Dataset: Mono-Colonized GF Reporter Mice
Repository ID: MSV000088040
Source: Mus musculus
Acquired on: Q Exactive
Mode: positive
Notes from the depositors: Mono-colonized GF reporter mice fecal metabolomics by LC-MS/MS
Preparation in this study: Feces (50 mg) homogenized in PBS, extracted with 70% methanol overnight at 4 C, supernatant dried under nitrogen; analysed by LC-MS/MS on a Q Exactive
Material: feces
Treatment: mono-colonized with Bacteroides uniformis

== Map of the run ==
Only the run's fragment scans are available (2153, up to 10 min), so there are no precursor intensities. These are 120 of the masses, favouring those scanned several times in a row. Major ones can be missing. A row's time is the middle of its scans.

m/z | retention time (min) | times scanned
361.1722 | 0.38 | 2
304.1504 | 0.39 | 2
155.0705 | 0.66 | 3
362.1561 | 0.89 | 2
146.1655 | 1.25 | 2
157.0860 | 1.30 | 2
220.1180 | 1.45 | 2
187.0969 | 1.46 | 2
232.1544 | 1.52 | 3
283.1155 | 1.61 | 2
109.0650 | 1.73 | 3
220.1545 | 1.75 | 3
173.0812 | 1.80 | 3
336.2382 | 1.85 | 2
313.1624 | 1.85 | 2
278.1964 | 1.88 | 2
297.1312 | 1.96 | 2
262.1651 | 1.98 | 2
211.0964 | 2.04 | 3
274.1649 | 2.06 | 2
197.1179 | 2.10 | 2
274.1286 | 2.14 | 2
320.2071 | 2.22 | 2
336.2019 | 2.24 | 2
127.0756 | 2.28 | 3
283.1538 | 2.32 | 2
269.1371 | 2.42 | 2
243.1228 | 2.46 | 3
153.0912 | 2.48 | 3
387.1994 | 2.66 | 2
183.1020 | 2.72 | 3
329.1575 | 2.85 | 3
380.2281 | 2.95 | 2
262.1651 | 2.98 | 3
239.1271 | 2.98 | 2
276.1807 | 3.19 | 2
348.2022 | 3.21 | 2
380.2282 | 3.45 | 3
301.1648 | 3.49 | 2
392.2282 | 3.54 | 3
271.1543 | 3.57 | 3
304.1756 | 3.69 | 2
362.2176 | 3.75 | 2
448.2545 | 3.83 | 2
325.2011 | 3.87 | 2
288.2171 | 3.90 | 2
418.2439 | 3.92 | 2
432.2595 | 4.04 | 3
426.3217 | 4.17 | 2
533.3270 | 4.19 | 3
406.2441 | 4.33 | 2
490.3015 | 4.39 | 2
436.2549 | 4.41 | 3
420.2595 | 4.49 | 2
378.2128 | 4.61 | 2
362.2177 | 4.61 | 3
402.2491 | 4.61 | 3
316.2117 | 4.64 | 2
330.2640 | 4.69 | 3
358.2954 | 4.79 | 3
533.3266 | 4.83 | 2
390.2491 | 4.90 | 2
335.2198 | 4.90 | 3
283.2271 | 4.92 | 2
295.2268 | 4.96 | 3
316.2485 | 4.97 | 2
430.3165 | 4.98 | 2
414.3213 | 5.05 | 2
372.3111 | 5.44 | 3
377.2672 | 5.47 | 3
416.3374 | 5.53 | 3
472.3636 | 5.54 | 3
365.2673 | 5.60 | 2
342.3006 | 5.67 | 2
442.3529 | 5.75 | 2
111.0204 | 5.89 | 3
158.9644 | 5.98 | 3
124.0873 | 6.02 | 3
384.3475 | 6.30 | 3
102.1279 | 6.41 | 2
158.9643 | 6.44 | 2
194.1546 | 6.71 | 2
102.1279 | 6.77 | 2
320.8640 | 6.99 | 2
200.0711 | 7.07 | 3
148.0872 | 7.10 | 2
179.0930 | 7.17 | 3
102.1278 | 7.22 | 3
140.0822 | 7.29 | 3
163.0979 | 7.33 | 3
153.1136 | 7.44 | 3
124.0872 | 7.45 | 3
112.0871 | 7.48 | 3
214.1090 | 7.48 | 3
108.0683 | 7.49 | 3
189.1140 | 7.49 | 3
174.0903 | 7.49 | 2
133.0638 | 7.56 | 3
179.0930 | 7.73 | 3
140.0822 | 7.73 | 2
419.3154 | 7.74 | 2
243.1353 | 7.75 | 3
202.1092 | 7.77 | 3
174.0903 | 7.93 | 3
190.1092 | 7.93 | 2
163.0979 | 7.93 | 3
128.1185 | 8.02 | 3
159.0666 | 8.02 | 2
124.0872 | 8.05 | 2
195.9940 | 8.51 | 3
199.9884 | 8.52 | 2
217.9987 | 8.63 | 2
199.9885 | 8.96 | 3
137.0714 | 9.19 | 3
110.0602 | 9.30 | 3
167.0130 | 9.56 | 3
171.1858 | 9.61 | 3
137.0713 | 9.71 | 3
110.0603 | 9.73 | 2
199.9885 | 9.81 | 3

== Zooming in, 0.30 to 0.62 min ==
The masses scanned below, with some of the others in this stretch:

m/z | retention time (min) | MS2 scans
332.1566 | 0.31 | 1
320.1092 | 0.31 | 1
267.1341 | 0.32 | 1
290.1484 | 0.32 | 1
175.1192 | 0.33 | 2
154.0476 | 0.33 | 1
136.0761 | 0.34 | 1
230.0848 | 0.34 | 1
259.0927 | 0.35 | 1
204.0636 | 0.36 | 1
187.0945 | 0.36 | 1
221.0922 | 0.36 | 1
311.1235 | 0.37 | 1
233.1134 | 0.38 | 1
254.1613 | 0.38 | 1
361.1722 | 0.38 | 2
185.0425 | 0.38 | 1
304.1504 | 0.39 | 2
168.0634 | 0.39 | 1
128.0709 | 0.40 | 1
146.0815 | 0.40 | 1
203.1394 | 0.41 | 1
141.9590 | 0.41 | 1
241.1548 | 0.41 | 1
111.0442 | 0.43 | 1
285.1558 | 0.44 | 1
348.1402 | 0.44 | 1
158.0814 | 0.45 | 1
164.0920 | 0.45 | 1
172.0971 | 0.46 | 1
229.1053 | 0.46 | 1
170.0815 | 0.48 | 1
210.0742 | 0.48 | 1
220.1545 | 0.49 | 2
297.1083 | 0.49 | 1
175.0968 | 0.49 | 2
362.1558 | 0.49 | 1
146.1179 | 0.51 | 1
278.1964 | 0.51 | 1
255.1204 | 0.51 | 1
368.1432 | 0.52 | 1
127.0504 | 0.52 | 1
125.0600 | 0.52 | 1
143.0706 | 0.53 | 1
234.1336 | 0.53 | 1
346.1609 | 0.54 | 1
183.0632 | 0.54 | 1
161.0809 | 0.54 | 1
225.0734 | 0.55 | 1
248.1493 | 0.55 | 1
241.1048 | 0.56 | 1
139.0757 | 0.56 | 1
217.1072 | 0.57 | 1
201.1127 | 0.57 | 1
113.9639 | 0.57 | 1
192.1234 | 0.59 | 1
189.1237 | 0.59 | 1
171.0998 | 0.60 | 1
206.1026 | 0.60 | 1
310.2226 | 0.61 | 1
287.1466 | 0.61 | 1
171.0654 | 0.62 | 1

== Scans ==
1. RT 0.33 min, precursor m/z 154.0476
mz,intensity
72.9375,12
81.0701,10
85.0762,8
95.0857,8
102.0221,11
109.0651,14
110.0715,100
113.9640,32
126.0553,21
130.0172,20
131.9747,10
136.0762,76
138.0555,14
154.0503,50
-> Unknown.

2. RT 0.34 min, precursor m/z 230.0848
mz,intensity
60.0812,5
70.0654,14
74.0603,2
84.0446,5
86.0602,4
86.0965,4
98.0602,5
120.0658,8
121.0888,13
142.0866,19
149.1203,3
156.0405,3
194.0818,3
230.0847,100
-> Best ion formula, uncertain: C10H16NO3S+. The call may need more than this one scan. (p = 0.78).
Structure candidates for C10H15NO3S [M+H]+, most likely first:
  Cc1cccc(C)c1NCCS(=O)(=O)O (in silico), p=0.07
  Cc1ccc(N(C)CCS(=O)(=O)O)cc1 (in silico), p=0.04
  not listed, p=0.89
Peak formulas, by exact mass:
  230.0847 C10H16NO3S+ (precursor)
  194.0818 C10H12NO3+
  149.1203 C10H15N+•
  142.0866 C7H12NO2+ (loss of C3H4OS)
  120.0658 C4H10NO3+
  98.0602 C5H8NO+
  86.0965 C5H12N+
  86.0602 C4H8NO+
  84.0446 C4H6NO+
  74.0603 C3H8NO+
  70.0654 C4H8N+
  60.0812 C3H10N+

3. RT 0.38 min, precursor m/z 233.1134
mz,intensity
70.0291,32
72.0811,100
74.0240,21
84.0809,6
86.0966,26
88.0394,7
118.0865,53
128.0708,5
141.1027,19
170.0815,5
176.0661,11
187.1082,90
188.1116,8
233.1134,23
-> Ion formula C9H17N2O5+; adduct and structure open. (p = 1.00).
Peak formulas, by exact mass:
  233.1134 C9H17N2O5+ (precursor)
  187.1082 C8H15N2O3+ (loss of CH2O2)
  170.0815 C8H12NO3+ (loss of CH5NO2)
  141.1027 C7H13N2O+ (loss of C2H4O4)
  128.0708 C6H10NO2+
  118.0865 C5H12NO2+
  88.0394 C3H6NO2+
  86.0966 C5H12N+
  84.0809 C5H10N+
  74.0240 C2H4NO2+
  72.0811 C4H10N+
  70.0291 C3H4NO+

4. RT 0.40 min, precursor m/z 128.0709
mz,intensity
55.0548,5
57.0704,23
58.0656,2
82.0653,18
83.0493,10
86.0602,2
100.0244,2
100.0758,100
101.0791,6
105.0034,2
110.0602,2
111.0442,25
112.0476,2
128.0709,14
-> Ion formula C6H10NO2+; adduct and structure open. (p = 0.98).
Peak formulas, by exact mass:
  128.0709 C6H10NO2+ (precursor)
  111.0442 C6H7O2+ (loss of NH3)
  100.0758 C5H10NO+ (loss of CO)
  83.0493 C5H7O+ (loss of CH3NO)
  82.0653 C5H8N+ (loss of CH2O2)
  57.0704 C4H9+ (loss of C2HNO2)
  55.0548 C4H7+ (loss of C2H3NO2)

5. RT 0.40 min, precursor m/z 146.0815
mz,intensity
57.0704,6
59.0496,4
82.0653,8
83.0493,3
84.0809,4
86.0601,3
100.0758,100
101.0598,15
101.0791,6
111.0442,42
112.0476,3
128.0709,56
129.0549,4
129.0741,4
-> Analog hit: adipic acid | O=C(O)CCCCC(=O)O | [M+H]+ | delta -0.9840 | +HN -O. Formula C6H11NO3, [M+H]+. Reads as O replaced by NH (such as acid to amide). Treat the relationship as a lead only.
Peak formulas, by exact mass:
  129.0549 C6H9O3+ (loss of NH3)
  128.0709 C6H10NO2+ (loss of H2O)
  111.0442 C6H7O2+ (loss of H2O + NH3)
  101.0598 C5H9O2+ (loss of CH3NO)
  100.0758 C5H10NO+ (loss of CH2O2)
  86.0601 C4H8NO+ (loss of C2H4O2)
  83.0493 C5H7O+ (loss of CH5NO2)
  82.0653 C5H8N+ (loss of CH2O2 + H2O)
  59.0496 C3H7O+ (loss of C3H5NO2)

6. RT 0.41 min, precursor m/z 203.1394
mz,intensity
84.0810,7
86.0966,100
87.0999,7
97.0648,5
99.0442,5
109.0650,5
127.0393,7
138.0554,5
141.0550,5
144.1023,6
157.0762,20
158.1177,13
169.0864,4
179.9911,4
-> C9H19N2O3+; most likely C9H18N2O3 as [M+H]+. No structure assigned. (p = 0.94). Class: Carboxylic acids and derivatives.
Structure candidates for C9H18N2O3 [M+H]+, most likely first:
  Leu-ala, CC(C)CC(N)C(=O)NC(C)C(=O)O, p=0.21
  H-ile-ala-oh, CCC(C)C(N)C(=O)NC(C)C(=O)O, p=0.06
  not listed, p=0.73
Peak formulas, by exact mass:
  158.1177 C8H16NO2+ (loss of CH3NO)
  144.1023 C7H14NO2+ (loss of C2H5NO)
  109.0650 C7H9O+
  99.0442 C5H7O2+
  97.0648 C6H9O+
  86.0966 C5H12N+
  84.0810 C5H10N+

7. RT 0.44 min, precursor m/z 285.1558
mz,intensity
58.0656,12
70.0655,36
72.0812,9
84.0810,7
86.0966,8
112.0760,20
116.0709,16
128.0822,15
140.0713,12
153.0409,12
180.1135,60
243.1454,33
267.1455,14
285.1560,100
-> C12H21N4O4+; most likely C12H20N4O4 as [M+H]+. No structure assigned. (p = 0.83). Class: Carboxylic acids and derivatives.
Peak formulas, by exact mass:
  285.1560 C12H21N4O4+ (precursor)
  267.1455 C12H19N4O3+ (loss of H2O)
  243.1454 C10H19N4O3+ (loss of C2H2O)
  180.1135 C9H14N3O+
  153.0409 C5H5N4O2+
  140.0713 C7H10NO2+
  128.0822 C5H10N3O+
  116.0709 C5H10NO2+
  112.0760 C6H10NO+
  86.0966 C5H12N+
  84.0810 C5H10N+
  72.0812 C4H10N+
  70.0655 C4H8N+
  58.0656 C3H8N+

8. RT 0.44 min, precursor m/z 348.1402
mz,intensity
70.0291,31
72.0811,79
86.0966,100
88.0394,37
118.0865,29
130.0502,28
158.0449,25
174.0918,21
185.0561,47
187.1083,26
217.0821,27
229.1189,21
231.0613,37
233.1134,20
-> C13H22N3O8+; most likely C13H21N3O8 as [M+H]+. No structure assigned. (p = 0.99).
Structure candidates for C13H21N3O8 [M+H]+, most likely first:
  Asp-Asp-Val, CC(C)C(NC(=O)C(CC(=O)O)NC(=O)C(N)CC(=O)O)C(=O)O, p=0.47
  not listed, p=0.53
Peak formulas, by exact mass:
  233.1134 C9H17N2O5+
  231.0613 C8H11N2O6+
  229.1189 C10H17N2O4+
  217.0821 C8H13N2O5+
  187.1083 C8H15N2O3+
  185.0561 C7H9N2O4+
  174.0918 C11H12NO+
  158.0449 C6H8NO4+
  130.0502 C5H8NO3+
  118.0865 C5H12NO2+
  88.0394 C3H6NO2+
  86.0966 C5H12N+
  72.0811 C4H10N+
  70.0291 C3H4NO+

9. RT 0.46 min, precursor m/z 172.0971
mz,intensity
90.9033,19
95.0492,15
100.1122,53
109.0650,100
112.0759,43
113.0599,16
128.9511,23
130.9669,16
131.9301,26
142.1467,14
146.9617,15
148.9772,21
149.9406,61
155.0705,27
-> Ion formula C8H14NO3+; adduct and structure open. (p = 0.98).
Peak formulas, by exact mass:
  155.0705 C8H11O3+ (loss of NH3)
  113.0599 C6H9O2+ (loss of C2H5NO)
  112.0759 C6H10NO+ (loss of C2H4O2)
  109.0650 C7H9O+ (loss of CH5NO2)
  100.1122 C6H14N+ (loss of C2O3)
  95.0492 C6H7O+ (loss of C2H7NO2)

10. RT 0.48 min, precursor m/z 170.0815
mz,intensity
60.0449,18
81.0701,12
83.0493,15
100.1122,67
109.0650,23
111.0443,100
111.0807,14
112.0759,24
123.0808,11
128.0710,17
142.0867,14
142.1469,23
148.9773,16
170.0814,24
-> Ion formula C8H12NO3+; adduct and structure open. (p = 0.99).
Peak formulas, by exact mass:
  170.0814 C8H12NO3+ (precursor)
  142.0867 C7H12NO2+ (loss of CO)
  128.0710 C6H10NO2+ (loss of C2H2O)
  112.0759 C6H10NO+ (loss of C2H2O2)
  111.0807 C7H11O+ (loss of CHNO2)
  111.0443 C6H7O2+ (loss of C2H5NO)
  109.0650 C7H9O+ (loss of CH3NO2)
  83.0493 C5H7O+ (loss of C3H5NO2)
  81.0701 C6H9+ (loss of C2H3NO3)
  60.0449 C2H6NO+

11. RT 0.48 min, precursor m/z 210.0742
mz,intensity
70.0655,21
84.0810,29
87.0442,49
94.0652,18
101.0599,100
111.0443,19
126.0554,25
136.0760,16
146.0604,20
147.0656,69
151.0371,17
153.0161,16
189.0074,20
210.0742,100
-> Best ion formula, uncertain: C8H13NNaO4+. Another ion of the same compound would help confirm this. (p = 0.90).
Peak formulas, by exact mass:
  210.0742 C8H13NNaO4+ (precursor)
  153.0161 C5H6NaO4+ (loss of C3H7N)
  151.0371 C6H8NaO3+ (loss of C2H5NO)
  147.0656 C6H11O4+ (loss of C2H2NNa)
  136.0760 C8H10NO+
  126.0554 C6H8NO2+ (loss of C2H5NaO2)
  111.0443 C6H7O2+ (loss of C2H6NNaO2)
  101.0599 C5H9O2+
  94.0652 C6H8N+
  87.0442 C4H7O2+
  84.0810 C5H10N+
  70.0655 C4H8N+

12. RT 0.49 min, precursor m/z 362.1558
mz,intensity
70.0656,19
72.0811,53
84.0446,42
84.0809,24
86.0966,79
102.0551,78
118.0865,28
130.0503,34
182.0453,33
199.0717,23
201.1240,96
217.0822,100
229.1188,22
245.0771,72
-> C14H24N3O8+; most likely C14H23N3O8 as [M+H]+. No structure assigned. (p = 1.00).
Structure candidates for C14H23N3O8 [M+H]+, most likely first:
  Asp-Glu-Val, CC(C)C(NC(=O)C(CCC(=O)O)NC(=O)C(N)CC(=O)O)C(=O)O, p=0.45
  not listed, p=0.55
Peak formulas, by exact mass:
  245.0771 C9H13N2O6+
  229.1188 C10H17N2O4+
  217.0822 C8H13N2O5+
  201.1240 C9H17N2O3+
  199.0717 C8H11N2O4+
  182.0453 C8H8NO4+
  130.0503 C5H8NO3+
  118.0865 C5H12NO2+
  102.0551 C4H8NO2+
  86.0966 C5H12N+
  84.0809 C5H10N+
  84.0446 C4H6NO+
  72.0811 C4H10N+
  70.0656 C4H8N+

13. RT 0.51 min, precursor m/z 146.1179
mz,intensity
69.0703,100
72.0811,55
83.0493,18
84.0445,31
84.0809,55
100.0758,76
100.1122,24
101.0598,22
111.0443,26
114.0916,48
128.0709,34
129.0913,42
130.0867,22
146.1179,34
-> Ion formula C7H16NO2+; adduct and structure open. (p = 1.00).
Peak formulas, by exact mass:
  146.1179 C7H16NO2+ (precursor)
  130.0867 C6H12NO2+ (loss of CH4)
  129.0913 C7H13O2+ (loss of NH3)
  114.0916 C6H12NO+ (loss of CH4O)
  101.0598 C5H9O2+ (loss of C2H7N)
  100.1122 C6H14N+ (loss of CH2O2)
  100.0758 C5H10NO+ (loss of C2H6O)
  84.0809 C5H10N+ (loss of C2H6O2)
  84.0445 C4H6NO+
  83.0493 C5H7O+
  72.0811 C4H10N+ (loss of C3H6O2)
  69.0703 C5H9+ (loss of C2H7NO2)

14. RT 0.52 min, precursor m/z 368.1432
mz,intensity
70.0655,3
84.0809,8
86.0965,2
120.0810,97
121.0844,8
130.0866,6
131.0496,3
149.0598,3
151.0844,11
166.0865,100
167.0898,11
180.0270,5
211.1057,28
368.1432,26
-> C14H23N3NaO7+; most likely C14H23N3O7 as [M+Na]+. No structure assigned. (p = 0.91).
Structure candidates for C14H23N3O7 [M+Na]+, most likely first:
  CC(=O)NCCCCC(NC(=O)C(CC(=O)O)NC(C)=O)C(=O)O (in silico), p=0.15
  not listed, p=0.85
Peak formulas, by exact mass:
  368.1432 C14H23N3NaO7+ (precursor)
  211.1057 C8H16N2NaO3+
  180.0270 C6H7NNaO4+
  166.0865 C9H12NO2+
  151.0844 C6H12N2NaO+
  130.0866 C6H12NO2+
  120.0810 C8H10N+
  84.0809 C5H10N+

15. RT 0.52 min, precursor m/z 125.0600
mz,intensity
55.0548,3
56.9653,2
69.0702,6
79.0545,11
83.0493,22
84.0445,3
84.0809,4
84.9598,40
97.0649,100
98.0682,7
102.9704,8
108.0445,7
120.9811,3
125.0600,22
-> Ion formula C7H9O2+; adduct and structure open. (p = 0.94).
Peak formulas, by exact mass:
  125.0600 C7H9O2+ (precursor)
  97.0649 C6H9O+ (loss of CO)
  83.0493 C5H7O+ (loss of C2H2O)
  79.0545 C6H7+ (loss of CH2O2)
  69.0702 C5H9+ (loss of C2O2)

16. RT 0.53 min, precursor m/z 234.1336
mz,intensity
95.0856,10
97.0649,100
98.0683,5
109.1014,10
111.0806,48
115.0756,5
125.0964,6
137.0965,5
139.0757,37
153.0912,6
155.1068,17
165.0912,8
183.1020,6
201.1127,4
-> Ion formula C10H20NO5+; adduct and structure open. (p = 1.00).
Peak formulas, by exact mass:
  155.1068 C9H15O2+ (loss of CH5NO3)
  153.0912 C9H13O2+
  139.0757 C8H11O2+
  125.0964 C8H13O+
  115.0756 C6H11O2+
  111.0806 C7H11O+
  109.1014 C8H13+
  97.0649 C6H9O+
  95.0856 C7H11+

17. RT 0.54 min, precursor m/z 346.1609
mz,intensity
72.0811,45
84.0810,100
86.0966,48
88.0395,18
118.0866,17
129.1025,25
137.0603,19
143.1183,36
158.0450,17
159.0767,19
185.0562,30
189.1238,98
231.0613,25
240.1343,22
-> Elutes with scan 14, and the two masses fit one molecule, C14H23N3O7, as [M+Na]+ there and [M+H]+ here. So this ion is probably C14H24N3O7+.
Structure candidates for C14H23N3O7 [M+H]+, most likely first:
  CC(=O)NCCCCC(NC(=O)C(CC(=O)O)NC(C)=O)C(=O)O (in silico), p=0.15
  not listed, p=0.85
Peak formulas, by exact mass:
  240.1343 C11H18N3O3+
  231.0613 C8H11N2O6+
  189.1238 C8H17N2O3+
  185.0562 C7H9N2O4+
  159.0767 C6H11N2O3+
  158.0450 C6H8NO4+
  143.1183 C7H15N2O+
  137.0603 C8H9O2+
  129.1025 C6H13N2O+
  118.0866 C5H12NO2+
  88.0395 C3H6NO2+
  86.0966 C5H12N+
  84.0810 C5H10N+
  72.0811 C4H10N+

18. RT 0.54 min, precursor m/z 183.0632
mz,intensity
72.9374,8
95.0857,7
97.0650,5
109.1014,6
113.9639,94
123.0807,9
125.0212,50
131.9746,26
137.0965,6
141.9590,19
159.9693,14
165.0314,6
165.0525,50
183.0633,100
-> Ion formula C7H12NaO4+; adduct and structure open. Another ion of the same compound would help confirm this.

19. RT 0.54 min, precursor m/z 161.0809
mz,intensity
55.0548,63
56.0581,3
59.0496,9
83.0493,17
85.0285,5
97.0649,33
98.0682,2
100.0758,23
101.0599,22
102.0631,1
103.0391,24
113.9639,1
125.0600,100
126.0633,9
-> C7H13O4+; most likely C7H12O4 as [M+H]+. No structure assigned. (p = 0.99).
Peak formulas, by exact mass:
  125.0600 C7H9O2+ (loss of 2 H2O)
  103.0391 C4H7O3+ (loss of C3H6O)
  101.0599 C5H9O2+ (loss of C2H4O2)
  97.0649 C6H9O+ (loss of CH2O2 + H2O)
  85.0285 C4H5O2+ (loss of C3H8O2)
  83.0493 C5H7O+ (loss of C2H6O3)
  59.0496 C3H7O+
  55.0548 C4H7+

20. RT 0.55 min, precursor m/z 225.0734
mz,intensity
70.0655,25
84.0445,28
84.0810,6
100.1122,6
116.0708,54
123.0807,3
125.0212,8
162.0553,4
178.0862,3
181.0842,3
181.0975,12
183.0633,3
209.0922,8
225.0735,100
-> By mass alone: 116.0708 C5H10NO2+, 84.0445 C4H6NO+, 70.0655 C4H8N+. Often a marker: 84.0445 (glutamate or glutamine fragment), 70.0655 (proline immonium); isomers are possible.

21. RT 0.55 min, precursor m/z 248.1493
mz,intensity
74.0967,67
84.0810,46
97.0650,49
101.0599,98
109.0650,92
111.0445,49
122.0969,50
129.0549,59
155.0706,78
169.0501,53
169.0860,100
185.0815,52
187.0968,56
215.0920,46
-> Ion formula C11H22NO5+; adduct and structure open. (p = 0.92).
Peak formulas, by exact mass:
  187.0968 C9H15O4+ (loss of C2H7NO)
  185.0815 C9H13O4+
  169.0860 C9H13O3+
  155.0706 C8H11O3+
  129.0549 C6H9O3+
  111.0445 C6H7O2+
  109.0650 C7H9O+
  101.0599 C5H9O2+
  97.0650 C6H9O+

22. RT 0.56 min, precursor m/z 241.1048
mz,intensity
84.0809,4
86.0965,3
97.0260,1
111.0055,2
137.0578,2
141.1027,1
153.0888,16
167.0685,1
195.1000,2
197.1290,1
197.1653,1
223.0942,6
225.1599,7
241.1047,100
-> Mass differences fit H2O to 223.0942, CH2O2 to 195.1000. By mass alone: 86.0965 C5H12N+, 84.0809 C5H10N+. Often a marker: 86.0965 (leucine or isoleucine immonium), 84.0809 (lysine or pipecolate immonium); isomers are possible.

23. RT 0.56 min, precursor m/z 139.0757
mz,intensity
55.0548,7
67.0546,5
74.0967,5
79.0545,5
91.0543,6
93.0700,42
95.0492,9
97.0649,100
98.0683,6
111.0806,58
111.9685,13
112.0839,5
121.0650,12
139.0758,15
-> Ion formula C8H11O2+; adduct and structure open. (p = 0.93).
Peak formulas, by exact mass:
  139.0758 C8H11O2+ (precursor)
  121.0650 C8H9O+ (loss of H2O)
  111.0806 C7H11O+ (loss of CO)
  97.0649 C6H9O+ (loss of C2H2O)
  95.0492 C6H7O+ (loss of C2H4O)
  93.0700 C7H9+ (loss of CH2O2)
  91.0543 C7H7+ (loss of CH4O2)
  79.0545 C6H7+ (loss of C2H4O2)
  67.0546 C5H7+ (loss of C3H4O2)
  55.0548 C4H7+ (loss of C4H4O2)

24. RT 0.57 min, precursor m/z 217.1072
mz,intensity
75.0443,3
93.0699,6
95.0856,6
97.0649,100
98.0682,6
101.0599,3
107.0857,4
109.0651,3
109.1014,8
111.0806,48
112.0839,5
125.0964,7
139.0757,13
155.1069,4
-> Ion formula C10H17O5+; adduct and structure open. (p = 1.00).
Peak formulas, by exact mass:
  155.1069 C9H15O2+ (loss of CH2O3)
  139.0757 C8H11O2+ (loss of C2H6O3)
  125.0964 C8H13O+ (loss of C2H4O4)
  111.0806 C7H11O+
  109.1014 C8H13+
  107.0857 C8H11+
  97.0649 C6H9O+
  95.0856 C7H11+
  93.0699 C7H9+

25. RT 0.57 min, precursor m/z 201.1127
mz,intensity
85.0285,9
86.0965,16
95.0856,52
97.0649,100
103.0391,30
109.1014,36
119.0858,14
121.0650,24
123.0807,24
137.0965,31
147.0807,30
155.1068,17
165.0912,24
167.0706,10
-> Mass differences fit 2 H2O to 165.0912, CH2O2 to 155.1068, 3 H2O to 147.0807. By mass alone: 155.1068 C9H15O2+, 109.1014 C8H13+, 103.0391 C4H7O3+, 97.0649 C6H9O+, 95.0856 C7H11+, 85.0285 C4H5O2+.

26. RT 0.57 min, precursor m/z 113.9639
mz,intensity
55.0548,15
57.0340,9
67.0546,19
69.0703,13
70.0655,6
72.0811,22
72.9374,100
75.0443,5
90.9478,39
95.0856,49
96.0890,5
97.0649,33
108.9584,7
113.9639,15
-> Probably not a sample metabolite as such: iron adduct ion, FeC2H4NO+. This scan alone may not settle the call. (p = 0.95)

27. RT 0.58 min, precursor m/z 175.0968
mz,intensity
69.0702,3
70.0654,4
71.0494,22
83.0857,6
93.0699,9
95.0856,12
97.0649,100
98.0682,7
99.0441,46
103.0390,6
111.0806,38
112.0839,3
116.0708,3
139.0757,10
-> C8H15O4+; most likely C8H14O4 as [M+H]+. No structure assigned. (p = 0.83).
Peak formulas, by exact mass:
  139.0757 C8H11O2+ (loss of 2 H2O)
  111.0806 C7H11O+ (loss of CH2O2 + H2O)
  103.0390 C4H7O3+ (loss of C4H8O)
  99.0441 C5H7O2+ (loss of C3H8O2)
  97.0649 C6H9O+ (loss of C2H6O3)
  95.0856 C7H11+ (loss of CH4O4)
  93.0699 C7H9+
  83.0857 C6H11+ (loss of C2H4O4)
  71.0494 C4H7O+

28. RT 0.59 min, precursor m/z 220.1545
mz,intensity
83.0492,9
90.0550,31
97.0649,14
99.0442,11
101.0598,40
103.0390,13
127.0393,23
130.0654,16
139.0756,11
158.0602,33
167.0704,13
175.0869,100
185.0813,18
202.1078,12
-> Best ion formula, uncertain: C10H22NO4+. Much of the strong signal is not assigned to this ion.

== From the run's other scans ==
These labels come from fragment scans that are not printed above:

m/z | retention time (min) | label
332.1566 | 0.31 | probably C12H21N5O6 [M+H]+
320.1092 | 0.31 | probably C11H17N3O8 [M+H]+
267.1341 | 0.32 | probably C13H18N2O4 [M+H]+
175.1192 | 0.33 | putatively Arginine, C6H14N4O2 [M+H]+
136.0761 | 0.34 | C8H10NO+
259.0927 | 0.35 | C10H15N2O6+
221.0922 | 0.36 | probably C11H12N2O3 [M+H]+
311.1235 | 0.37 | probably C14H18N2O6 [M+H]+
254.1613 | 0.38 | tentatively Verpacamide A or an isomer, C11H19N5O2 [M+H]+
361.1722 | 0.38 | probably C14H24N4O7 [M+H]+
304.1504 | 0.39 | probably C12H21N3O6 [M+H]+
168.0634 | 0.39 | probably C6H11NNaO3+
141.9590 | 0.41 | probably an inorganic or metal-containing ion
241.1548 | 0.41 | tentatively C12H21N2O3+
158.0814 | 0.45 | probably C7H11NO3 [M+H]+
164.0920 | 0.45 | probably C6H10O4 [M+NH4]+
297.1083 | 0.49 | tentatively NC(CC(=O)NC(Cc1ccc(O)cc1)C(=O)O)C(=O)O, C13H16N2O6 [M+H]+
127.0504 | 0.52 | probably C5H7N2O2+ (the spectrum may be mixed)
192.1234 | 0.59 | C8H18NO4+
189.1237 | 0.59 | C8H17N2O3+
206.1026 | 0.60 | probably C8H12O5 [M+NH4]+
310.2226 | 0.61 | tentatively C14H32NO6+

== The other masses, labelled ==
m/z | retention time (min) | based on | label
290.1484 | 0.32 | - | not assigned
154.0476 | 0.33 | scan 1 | not assigned
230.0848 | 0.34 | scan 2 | tentatively C10H16NO3S+
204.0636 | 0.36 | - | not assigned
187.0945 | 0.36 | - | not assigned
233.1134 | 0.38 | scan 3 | C9H17N2O5+
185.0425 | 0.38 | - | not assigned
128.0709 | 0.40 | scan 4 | C6H10NO2+
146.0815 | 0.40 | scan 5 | probably C6H11NO3 [M+H]+
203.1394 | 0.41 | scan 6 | probably C9H18N2O3 [M+H]+
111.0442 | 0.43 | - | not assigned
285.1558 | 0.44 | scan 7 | probably C12H20N4O4 [M+H]+
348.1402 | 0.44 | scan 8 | probably C13H21N3O8 [M+H]+
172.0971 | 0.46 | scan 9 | C8H14NO3+
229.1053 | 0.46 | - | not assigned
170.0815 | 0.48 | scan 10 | C8H12NO3+
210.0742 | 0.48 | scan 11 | tentatively C8H13NNaO4+
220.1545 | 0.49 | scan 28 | tentatively C10H22NO4+ (the spectrum may be mixed)
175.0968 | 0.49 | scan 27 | probably C8H14O4 [M+H]+
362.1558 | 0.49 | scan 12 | probably C14H23N3O8 [M+H]+
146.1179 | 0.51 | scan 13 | C7H16NO2+
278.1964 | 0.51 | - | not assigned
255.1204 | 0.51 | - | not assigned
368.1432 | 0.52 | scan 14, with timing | probably [M+Na]+ of the molecule that gives 346.1609 (C14H23N3O7)
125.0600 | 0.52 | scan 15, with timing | probably [M+H-2H2O]+ of the molecule that gives 161.0809 (C7H12O4)
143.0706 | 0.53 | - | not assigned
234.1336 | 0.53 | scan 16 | C10H20NO5+
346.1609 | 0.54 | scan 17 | probably C14H23N3O7 [M+H]+
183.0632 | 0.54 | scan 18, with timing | probably [M+Na]+ of the molecule that gives 161.0809 (C7H12O4)
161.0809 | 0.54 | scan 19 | probably C7H12O4 [M+H]+
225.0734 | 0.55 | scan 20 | not assigned
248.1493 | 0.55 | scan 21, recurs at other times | C11H22NO5+ (perhaps background, or a peak's tail)
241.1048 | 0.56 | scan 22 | not assigned
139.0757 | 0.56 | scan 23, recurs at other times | C8H11O2+ (perhaps background, or a peak's tail)
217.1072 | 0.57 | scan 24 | C10H17O5+
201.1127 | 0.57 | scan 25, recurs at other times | not assigned (perhaps background, or a peak's tail)
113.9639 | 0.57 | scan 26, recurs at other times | probably an iron adduct ion (perhaps background, or a peak's tail)
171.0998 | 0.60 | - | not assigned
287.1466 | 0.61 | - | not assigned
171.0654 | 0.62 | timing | probably [M+H-H2O]+ of the molecule that gives 206.1026 (C8H12O5)

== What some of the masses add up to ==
- At 0.54 min, 2 masses probably come from one molecule, C14H23N3O7: 346.1609 [M+H]+ and 368.1432 [M+Na]+.
- At 0.54 min, 3 masses probably come from one molecule, C7H12O4: 161.0809 [M+H]+, 183.0632 [M+Na]+ and 125.0600 [M+H-2H2O]+.
- At 0.60 min, 2 masses probably come from one molecule, C8H12O5: 206.1026 [M+NH4]+ and 171.0654 [M+H-H2O]+.